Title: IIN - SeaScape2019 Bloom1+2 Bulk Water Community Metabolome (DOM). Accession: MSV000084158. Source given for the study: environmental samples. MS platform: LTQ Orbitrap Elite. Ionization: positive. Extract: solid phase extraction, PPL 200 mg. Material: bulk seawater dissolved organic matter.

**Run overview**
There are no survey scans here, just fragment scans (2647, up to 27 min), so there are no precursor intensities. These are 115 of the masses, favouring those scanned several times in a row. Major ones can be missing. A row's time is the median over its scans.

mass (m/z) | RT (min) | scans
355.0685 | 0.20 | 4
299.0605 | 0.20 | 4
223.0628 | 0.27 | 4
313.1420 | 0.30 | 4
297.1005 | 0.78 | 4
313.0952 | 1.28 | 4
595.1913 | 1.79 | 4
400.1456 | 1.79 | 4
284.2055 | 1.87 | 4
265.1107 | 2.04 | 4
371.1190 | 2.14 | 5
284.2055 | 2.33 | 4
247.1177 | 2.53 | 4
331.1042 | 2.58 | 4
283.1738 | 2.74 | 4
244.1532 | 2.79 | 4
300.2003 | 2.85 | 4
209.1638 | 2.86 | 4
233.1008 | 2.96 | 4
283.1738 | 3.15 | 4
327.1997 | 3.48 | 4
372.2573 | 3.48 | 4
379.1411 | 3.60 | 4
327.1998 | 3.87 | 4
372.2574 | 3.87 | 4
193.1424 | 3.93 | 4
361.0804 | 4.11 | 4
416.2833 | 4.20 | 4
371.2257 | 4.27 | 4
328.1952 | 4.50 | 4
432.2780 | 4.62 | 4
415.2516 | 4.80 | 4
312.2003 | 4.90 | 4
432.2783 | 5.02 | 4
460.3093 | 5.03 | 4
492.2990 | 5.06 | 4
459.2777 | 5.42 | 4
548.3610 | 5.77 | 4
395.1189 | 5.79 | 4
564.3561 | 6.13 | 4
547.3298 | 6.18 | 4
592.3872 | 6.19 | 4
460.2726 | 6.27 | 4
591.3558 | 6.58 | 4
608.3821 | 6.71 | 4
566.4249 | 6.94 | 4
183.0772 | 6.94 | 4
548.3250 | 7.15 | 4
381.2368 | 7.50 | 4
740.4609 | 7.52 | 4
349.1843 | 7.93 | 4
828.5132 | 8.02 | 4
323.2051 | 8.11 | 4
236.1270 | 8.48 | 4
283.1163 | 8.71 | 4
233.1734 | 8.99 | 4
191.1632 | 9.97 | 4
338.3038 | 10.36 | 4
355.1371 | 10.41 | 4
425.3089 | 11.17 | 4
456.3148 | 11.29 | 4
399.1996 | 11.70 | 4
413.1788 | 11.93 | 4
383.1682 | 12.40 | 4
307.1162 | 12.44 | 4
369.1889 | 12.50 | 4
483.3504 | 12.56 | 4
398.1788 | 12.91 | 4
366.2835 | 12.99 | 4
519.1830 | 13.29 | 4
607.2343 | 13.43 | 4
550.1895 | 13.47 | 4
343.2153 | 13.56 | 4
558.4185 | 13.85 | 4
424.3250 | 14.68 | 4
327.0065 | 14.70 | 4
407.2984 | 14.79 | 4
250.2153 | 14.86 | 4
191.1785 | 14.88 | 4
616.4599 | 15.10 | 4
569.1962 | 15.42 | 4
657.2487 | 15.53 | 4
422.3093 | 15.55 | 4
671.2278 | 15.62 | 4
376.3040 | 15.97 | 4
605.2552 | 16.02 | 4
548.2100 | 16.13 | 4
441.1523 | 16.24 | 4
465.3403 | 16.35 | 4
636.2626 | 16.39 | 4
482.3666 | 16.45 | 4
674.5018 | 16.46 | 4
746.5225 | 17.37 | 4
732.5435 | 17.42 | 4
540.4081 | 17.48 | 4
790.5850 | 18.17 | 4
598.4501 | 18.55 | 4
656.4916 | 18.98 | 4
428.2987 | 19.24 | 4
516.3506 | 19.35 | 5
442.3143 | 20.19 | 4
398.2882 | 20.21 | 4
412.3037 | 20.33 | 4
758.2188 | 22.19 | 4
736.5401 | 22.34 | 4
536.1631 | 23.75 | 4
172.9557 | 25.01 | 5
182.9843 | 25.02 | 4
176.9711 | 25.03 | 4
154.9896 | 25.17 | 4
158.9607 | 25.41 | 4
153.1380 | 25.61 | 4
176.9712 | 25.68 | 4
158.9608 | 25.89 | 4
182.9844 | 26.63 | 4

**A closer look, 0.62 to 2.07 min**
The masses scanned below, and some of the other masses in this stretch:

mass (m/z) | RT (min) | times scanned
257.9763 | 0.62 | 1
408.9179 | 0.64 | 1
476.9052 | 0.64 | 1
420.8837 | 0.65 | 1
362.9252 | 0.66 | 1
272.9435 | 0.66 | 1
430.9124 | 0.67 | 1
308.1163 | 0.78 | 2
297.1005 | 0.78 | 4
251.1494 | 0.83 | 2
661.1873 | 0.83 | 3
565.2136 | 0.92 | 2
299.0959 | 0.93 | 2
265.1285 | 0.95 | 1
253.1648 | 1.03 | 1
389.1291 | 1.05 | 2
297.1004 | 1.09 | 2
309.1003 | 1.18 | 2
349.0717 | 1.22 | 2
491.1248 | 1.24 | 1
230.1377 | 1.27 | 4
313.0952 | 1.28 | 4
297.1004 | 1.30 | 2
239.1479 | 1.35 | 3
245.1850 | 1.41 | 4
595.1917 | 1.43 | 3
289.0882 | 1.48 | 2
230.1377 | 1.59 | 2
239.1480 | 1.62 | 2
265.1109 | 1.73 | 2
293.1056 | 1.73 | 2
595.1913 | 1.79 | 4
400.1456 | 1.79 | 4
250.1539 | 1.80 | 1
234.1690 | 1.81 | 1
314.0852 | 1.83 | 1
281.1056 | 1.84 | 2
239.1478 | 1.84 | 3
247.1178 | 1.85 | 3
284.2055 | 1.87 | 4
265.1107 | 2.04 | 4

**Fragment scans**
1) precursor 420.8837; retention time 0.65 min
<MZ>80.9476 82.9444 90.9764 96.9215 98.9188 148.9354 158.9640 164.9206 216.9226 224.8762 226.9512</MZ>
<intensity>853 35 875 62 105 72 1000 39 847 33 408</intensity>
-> Reads as inorganic or metal-containing ion.

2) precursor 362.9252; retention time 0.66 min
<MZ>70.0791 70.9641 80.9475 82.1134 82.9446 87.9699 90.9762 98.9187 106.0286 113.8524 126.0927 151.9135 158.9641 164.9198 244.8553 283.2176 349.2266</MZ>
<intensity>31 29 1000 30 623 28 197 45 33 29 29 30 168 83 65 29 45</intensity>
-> Reads as salt cluster ion.

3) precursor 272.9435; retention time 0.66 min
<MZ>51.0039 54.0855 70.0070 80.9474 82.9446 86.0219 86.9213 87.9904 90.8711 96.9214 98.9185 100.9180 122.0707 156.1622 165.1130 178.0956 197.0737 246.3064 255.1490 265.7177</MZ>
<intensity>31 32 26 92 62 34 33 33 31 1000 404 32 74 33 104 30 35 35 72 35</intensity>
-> Reads as inorganic or metal-containing ion.

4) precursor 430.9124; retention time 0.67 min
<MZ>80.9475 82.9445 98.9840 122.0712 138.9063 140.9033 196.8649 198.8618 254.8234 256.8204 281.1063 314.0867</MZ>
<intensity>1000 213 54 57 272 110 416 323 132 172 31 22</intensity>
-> Reads as salt cluster ion.

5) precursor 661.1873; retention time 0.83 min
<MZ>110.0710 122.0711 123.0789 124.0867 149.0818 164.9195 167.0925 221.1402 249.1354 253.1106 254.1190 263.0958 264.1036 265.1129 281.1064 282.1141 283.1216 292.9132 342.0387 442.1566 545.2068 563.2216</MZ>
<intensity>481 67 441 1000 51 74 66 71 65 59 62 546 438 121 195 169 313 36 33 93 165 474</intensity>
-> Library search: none. Formula: undetermined. Small ions: 167.0925 C7H11N4O+, 149.0818 C7H9N4+, 124.0867 C6H10N3+, 122.0711 C6H8N3+, 110.0710 C5H8N3+.

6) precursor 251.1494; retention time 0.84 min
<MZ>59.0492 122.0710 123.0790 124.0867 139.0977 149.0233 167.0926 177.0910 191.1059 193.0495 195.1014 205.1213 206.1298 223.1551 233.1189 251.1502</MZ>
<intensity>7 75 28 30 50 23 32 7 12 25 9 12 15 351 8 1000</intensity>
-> Ion C12H19N4O2+, likely [M+H]+ of C12H18N4O2; structure open. A better scan would help confirm this.
Annotated peaks: 122.0710 = C6H8N3+ | 124.0867 = C6H10N3+ | 139.0977 = C6H11N4+ | 167.0926 = C7H11N4O+ (loss of C5H8O) | 223.1551 = C11H19N4O+ (loss of CO) | 251.1502 = C12H19N4O2+ (precursor)
Possible structures for C12H18N4O2 [M+H]+ (probability): CC(=CCCO)N(C=O)Cc1cnc(C)nc1N 0.24 | CCC(=O)C(C)N(C=O)Cc1cnc(C)nc1N (in silico) 0.05 | none of these 0.71

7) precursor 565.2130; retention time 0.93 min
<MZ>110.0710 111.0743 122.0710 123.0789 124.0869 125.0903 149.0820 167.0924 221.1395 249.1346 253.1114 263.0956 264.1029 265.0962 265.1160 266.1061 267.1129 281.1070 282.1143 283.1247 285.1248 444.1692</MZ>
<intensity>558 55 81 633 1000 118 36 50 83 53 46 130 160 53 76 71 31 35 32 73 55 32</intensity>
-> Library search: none. Formula: undetermined. Small ions: 124.0869 C6H10N3+, 122.0710 C6H8N3+, 110.0710 C5H8N3+.

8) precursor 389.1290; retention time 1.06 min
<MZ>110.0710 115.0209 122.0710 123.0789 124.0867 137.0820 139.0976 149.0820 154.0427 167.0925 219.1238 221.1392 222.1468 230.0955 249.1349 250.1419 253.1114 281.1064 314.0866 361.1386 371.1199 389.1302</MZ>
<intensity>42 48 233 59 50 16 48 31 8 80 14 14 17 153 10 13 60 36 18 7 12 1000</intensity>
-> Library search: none. Formula candidates: C15H25N4O4S2+, score 0.45. Small ions: 167.0925 C7H11N4O+, 149.0820 C7H9N4+, 139.0976 C6H11N4+, 137.0820 C6H9N4+, 124.0867 C6H10N3+, 122.0710 C6H8N3+, 110.0710 C5H8N3+.

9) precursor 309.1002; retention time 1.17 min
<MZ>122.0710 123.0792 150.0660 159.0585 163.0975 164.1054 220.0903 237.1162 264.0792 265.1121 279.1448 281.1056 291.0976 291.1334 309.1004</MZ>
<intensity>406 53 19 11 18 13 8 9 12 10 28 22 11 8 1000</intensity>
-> Tentatively cycotiamine, CC(=C1CCOC(=O)S1)N(C=O)Cc1cnc(C)nc1N (C13H16N4O3S, [M+H]+).
Annotated peaks: 122.0710 = C6H8N3+ | 123.0792 = C8H11O+ | 150.0660 = C7H8N3O+ | 163.0975 = C8H11N4+ | 281.1056 = C12H17N4O2S+ (loss of CO) | 309.1004 = C13H17N4O3S+ (precursor)
Possible structures for C13H16N4O3S [M+H]+ (probability): cycotiamine, CC(=C1CCOC(=O)S1)N(C=O)Cc1cnc(C)nc1N 0.53 | none of these 0.47

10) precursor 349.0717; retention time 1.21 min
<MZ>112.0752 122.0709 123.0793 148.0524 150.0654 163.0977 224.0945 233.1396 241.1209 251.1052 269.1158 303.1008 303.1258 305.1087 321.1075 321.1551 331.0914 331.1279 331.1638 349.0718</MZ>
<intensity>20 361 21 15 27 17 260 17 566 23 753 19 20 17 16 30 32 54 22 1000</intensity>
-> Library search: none. Formula: undetermined. Losses from the precursor: SO3 to 269.1158. Small ions: 122.0709 C6H8N3+.

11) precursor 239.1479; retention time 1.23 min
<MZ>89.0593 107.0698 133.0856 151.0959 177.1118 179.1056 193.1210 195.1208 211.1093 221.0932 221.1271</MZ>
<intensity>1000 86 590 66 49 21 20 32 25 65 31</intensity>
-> Likely pentaethylene glycol, OCCOCCOCCOCCOCCO (C10H22O6, [M+H]+). Class: Organooxygen compounds.
Annotated peaks: 89.0593 = C4H9O2+ from *CCOCCO | 107.0698 = C4H11O3+ from *OCCOCCO | 133.0856 = C6H13O3+ from *CCOCCOCCO | 151.0959 = C6H15O4+ from *OCCOCCOCCO | 177.1118 = C8H17O4+ from *CCOCCOCCOCCO
Possible structures for C10H22O6 [M+H]+ (probability): pentaethylene glycol, OCCOCCOCCOCCOCCO 0.75 | none of these 0.25

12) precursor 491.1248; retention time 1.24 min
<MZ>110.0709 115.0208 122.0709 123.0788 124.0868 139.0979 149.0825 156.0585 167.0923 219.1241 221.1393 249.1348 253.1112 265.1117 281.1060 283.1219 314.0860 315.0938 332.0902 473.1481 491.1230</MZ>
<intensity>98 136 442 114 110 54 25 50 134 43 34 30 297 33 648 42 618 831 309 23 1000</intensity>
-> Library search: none. Formula: undetermined. Losses from the precursor: C6H8O6 to 315.0938. Small ions: 167.0923 C7H11N4O+, 124.0868 C6H10N3+, 122.0709 C6H8N3+, 110.0709 C5H8N3+.

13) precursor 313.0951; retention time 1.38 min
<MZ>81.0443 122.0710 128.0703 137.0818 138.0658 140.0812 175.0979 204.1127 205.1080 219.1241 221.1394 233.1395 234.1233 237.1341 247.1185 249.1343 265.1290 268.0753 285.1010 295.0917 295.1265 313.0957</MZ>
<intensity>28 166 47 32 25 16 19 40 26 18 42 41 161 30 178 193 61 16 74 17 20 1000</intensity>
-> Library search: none. Formula candidates: C12H17N4O4S+, score 0.62. The first would be C12H16N4O4S as [M+H]+. Under C12H17N4O4S+: fragments: 285.1010 C11H17N4O3S+, 268.0753 C11H14N3O3S+, 265.1290 C12H17N4O3+, 249.1343 C12H17N4O2+, 247.1185 C12H15N4O2+, 237.1341 C11H17N4O2+, 234.1233 C12H16N3O2+, 233.1395 C12H17N4O+, 221.1394 C11H17N4O+, 219.1241 C11H15N4O+, 205.1080 C10H13N4O+, 204.1127 C11H14N3O+, 175.0979 C9H11N4+, 140.0812 C6H10N3O+, 138.0658 C6H8N3O+, 137.0818 C6H9N4+, 128.0703 C6H10NO2+, 122.0710 C6H8N3+, 81.0443 C4H5N2+. Losses from the precursor: CO to 285.1010, SO3 to 233.1395.

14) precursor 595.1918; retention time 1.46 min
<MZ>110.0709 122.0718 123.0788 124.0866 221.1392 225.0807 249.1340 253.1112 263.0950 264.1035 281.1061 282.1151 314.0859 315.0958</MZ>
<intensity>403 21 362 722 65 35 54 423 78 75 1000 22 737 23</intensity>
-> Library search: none. Formula: undetermined. Small ions: 124.0866 C6H10N3+, 110.0709 C5H8N3+.

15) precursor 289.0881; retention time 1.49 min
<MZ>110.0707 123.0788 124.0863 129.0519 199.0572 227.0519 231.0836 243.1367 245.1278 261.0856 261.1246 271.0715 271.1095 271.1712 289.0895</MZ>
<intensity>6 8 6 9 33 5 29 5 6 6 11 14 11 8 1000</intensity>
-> Best ion formula, uncertain: C10H18NaO8+. A better scan would help confirm this.
Annotated peaks: 129.0519 = C4H10NaO3+ | 199.0572 = C7H12NaO5+ (loss of C3H6O3) | 227.0519 = C8H12NaO6+ (loss of C2H6O2) | 231.0836 = C8H16NaO6+ (loss of C2H2O2) | 289.0895 = C10H18NaO8+ (precursor)

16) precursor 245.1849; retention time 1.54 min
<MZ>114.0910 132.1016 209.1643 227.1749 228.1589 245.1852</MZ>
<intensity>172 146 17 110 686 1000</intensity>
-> Likely N-(6-aminohexanoyl)-6-aminohexanoic acid, NCCCCCC(=O)NCCCCCC(=O)O (C12H24N2O3, [M+H]+). Class: Fatty Acyls.
Annotated peaks: 114.0910 = C6H12NO+ from *C(=O)CCCCCN | 132.1016 = C6H14NO2+ from *NCCCCCC(=O)O | 227.1749 = C12H23N2O2+ (loss of H2O) | 228.1589 = C12H22NO3+ (loss of NH3) | 245.1852 = C12H25N2O3+ (precursor)
Possible structures for C12H24N2O3 [M+H]+ (probability): N-(6-aminohexanoyl)-6-aminohexanoic acid, NCCCCCC(=O)NCCCCCC(=O)O 0.73 | none of these 0.27

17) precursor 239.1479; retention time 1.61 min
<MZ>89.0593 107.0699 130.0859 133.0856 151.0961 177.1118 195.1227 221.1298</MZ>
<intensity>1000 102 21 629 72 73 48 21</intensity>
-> Likely pentaethylene glycol, OCCOCCOCCOCCOCCO (C10H22O6, [M+H]+). Class: Organooxygen compounds.
Annotated peaks: 89.0593 = C4H9O2+ from *CCOCCO | 107.0699 = C4H11O3+ from *OCCOCCO | 133.0856 = C6H13O3+ from *CCOCCOCCO | 151.0961 = C6H15O4+ from *OCCOCCOCCO | 177.1118 = C8H17O4+ from *CCOCCOCCOCCO | 195.1227 = C8H19O5+ (loss of C2H4O)
Possible structures for C10H22O6 [M+H]+ (probability): pentaethylene glycol, OCCOCCOCCOCCOCCO 0.76 | none of these 0.24

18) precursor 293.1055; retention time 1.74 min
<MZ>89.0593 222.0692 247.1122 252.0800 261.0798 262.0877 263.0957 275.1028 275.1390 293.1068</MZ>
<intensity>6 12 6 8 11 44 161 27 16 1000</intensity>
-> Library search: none. Formula candidates: C13H17N4O2S+, score 0.79. The first would be C13H16N4O2S as [M+H]+. Under C13H17N4O2S+: assigned ions: 263.0957 C12H15N4OS+, 261.0798 C12H13N4OS+, 252.0800 C11H14N3O2S+, 222.0692 C10H12N3OS+. Losses from the precursor: CH2O to 263.0957.

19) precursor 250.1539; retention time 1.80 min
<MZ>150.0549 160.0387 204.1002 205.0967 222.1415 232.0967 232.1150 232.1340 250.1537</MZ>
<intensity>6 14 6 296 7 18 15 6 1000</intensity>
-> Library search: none. Formula candidates: C13H20N3O2+, score 0.34. Losses from the precursor: C2H7N to 205.0967.

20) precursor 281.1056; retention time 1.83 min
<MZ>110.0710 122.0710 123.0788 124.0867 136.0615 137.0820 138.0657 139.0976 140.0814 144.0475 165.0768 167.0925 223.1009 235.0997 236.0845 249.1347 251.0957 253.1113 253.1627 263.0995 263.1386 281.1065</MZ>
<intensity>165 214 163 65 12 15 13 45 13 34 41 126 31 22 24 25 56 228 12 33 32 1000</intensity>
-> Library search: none. Formula candidates: C12H17N4O2S+, score 0.81. The first would be C12H16N4O2S as [M+H]+. Under C12H17N4O2S+: assigned product ions: 253.1113 C11H17N4OS+, 251.0957 C11H15N4OS+, 249.1347 C12H17N4O2+, 236.0845 C11H14N3OS+, 235.0997 C11H15N4S+, 223.1009 C10H15N4S+, 167.0925 C7H11N4O+, 165.0768 C7H9N4O+, 144.0475 C6H10NOS+, 140.0814 C6H10N3O+, 139.0976 C6H11N4+, 138.0657 C6H8N3O+, 137.0820 C6H9N4+, 124.0867 C6H10N3+, 122.0710 C6H8N3+, 110.0710 C5H8N3+. Losses from the precursor: CO to 253.1113, CH2O to 251.0957, CH3NO to 236.0845.

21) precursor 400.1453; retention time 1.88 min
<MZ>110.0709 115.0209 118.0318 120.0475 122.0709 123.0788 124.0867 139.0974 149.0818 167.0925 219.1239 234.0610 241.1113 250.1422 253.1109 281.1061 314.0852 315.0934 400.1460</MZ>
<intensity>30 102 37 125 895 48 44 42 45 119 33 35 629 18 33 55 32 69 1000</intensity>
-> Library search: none. Formula: undetermined. Small ions: 167.0925 C7H11N4O+, 149.0818 C7H9N4+, 122.0709 C6H8N3+.

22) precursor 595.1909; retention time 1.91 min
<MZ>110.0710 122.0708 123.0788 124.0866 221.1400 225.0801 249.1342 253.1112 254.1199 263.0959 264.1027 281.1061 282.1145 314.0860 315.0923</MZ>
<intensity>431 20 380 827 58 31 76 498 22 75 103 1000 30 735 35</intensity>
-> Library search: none. Formula: undetermined. Small ions: 124.0866 C6H10N3+, 110.0710 C5H8N3+.

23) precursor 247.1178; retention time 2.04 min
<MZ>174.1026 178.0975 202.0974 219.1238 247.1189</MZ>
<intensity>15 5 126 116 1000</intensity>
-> Ion C12H15N4O2+, likely [M+H]+ of C12H14N4O2; structure open.
Annotated peaks: 174.1026 = C10H12N3+ (loss of C2H3NO2) | 178.0975 = C9H12N3O+ (loss of C3H3NO) | 202.0974 = C11H12N3O+ (loss of CH3NO) | 219.1238 = C11H15N4O+ (loss of CO) | 247.1189 = C12H15N4O2+ (precursor)

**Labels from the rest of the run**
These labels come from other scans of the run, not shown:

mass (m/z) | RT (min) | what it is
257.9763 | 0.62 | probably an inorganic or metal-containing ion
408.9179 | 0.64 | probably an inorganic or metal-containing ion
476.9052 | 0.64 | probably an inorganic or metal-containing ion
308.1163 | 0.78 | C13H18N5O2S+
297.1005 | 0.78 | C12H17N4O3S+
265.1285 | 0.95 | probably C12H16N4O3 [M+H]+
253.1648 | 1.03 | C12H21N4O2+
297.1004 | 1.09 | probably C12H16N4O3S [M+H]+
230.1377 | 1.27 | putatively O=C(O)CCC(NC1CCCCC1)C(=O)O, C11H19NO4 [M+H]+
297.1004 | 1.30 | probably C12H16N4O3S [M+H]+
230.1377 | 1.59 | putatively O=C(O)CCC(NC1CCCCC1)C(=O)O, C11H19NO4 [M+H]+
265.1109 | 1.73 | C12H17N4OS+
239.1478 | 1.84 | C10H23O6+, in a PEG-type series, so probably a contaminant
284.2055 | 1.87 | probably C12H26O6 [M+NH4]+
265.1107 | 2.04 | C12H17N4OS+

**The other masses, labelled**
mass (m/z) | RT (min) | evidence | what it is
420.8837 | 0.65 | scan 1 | probably an inorganic or metal-containing ion
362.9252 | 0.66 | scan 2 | probably a salt cluster ion
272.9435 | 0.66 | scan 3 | probably an inorganic or metal-containing ion
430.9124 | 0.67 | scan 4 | probably a salt cluster ion
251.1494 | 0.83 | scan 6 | probably C12H18N4O2 [M+H]+
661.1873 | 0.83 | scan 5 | unlabelled
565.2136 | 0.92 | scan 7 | unlabelled
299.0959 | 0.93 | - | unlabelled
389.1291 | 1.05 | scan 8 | unlabelled
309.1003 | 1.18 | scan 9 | tentatively cycotiamine, C13H16N4O3S [M+H]+
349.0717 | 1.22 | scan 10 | unlabelled
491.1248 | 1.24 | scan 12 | unlabelled
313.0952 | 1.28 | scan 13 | unlabelled
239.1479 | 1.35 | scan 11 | likely pentaethylene glycol, C10H22O6 [M+H]+, usually a lab contaminant
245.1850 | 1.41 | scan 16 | likely N-(6-aminohexanoyl)-6-aminohexanoic acid, C12H24N2O3 [M+H]+, usually a lab contaminant
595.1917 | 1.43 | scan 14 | unlabelled
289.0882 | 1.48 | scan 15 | tentatively C10H18NaO8+
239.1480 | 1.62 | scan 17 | likely pentaethylene glycol, C10H22O6 [M+H]+, usually a lab contaminant
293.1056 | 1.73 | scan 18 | unlabelled
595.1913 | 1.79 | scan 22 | unlabelled
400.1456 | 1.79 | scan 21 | unlabelled
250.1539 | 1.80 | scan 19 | unlabelled
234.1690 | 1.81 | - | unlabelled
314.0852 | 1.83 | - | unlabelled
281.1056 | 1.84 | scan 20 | unlabelled
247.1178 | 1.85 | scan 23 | probably C12H14N4O2 [M+H]+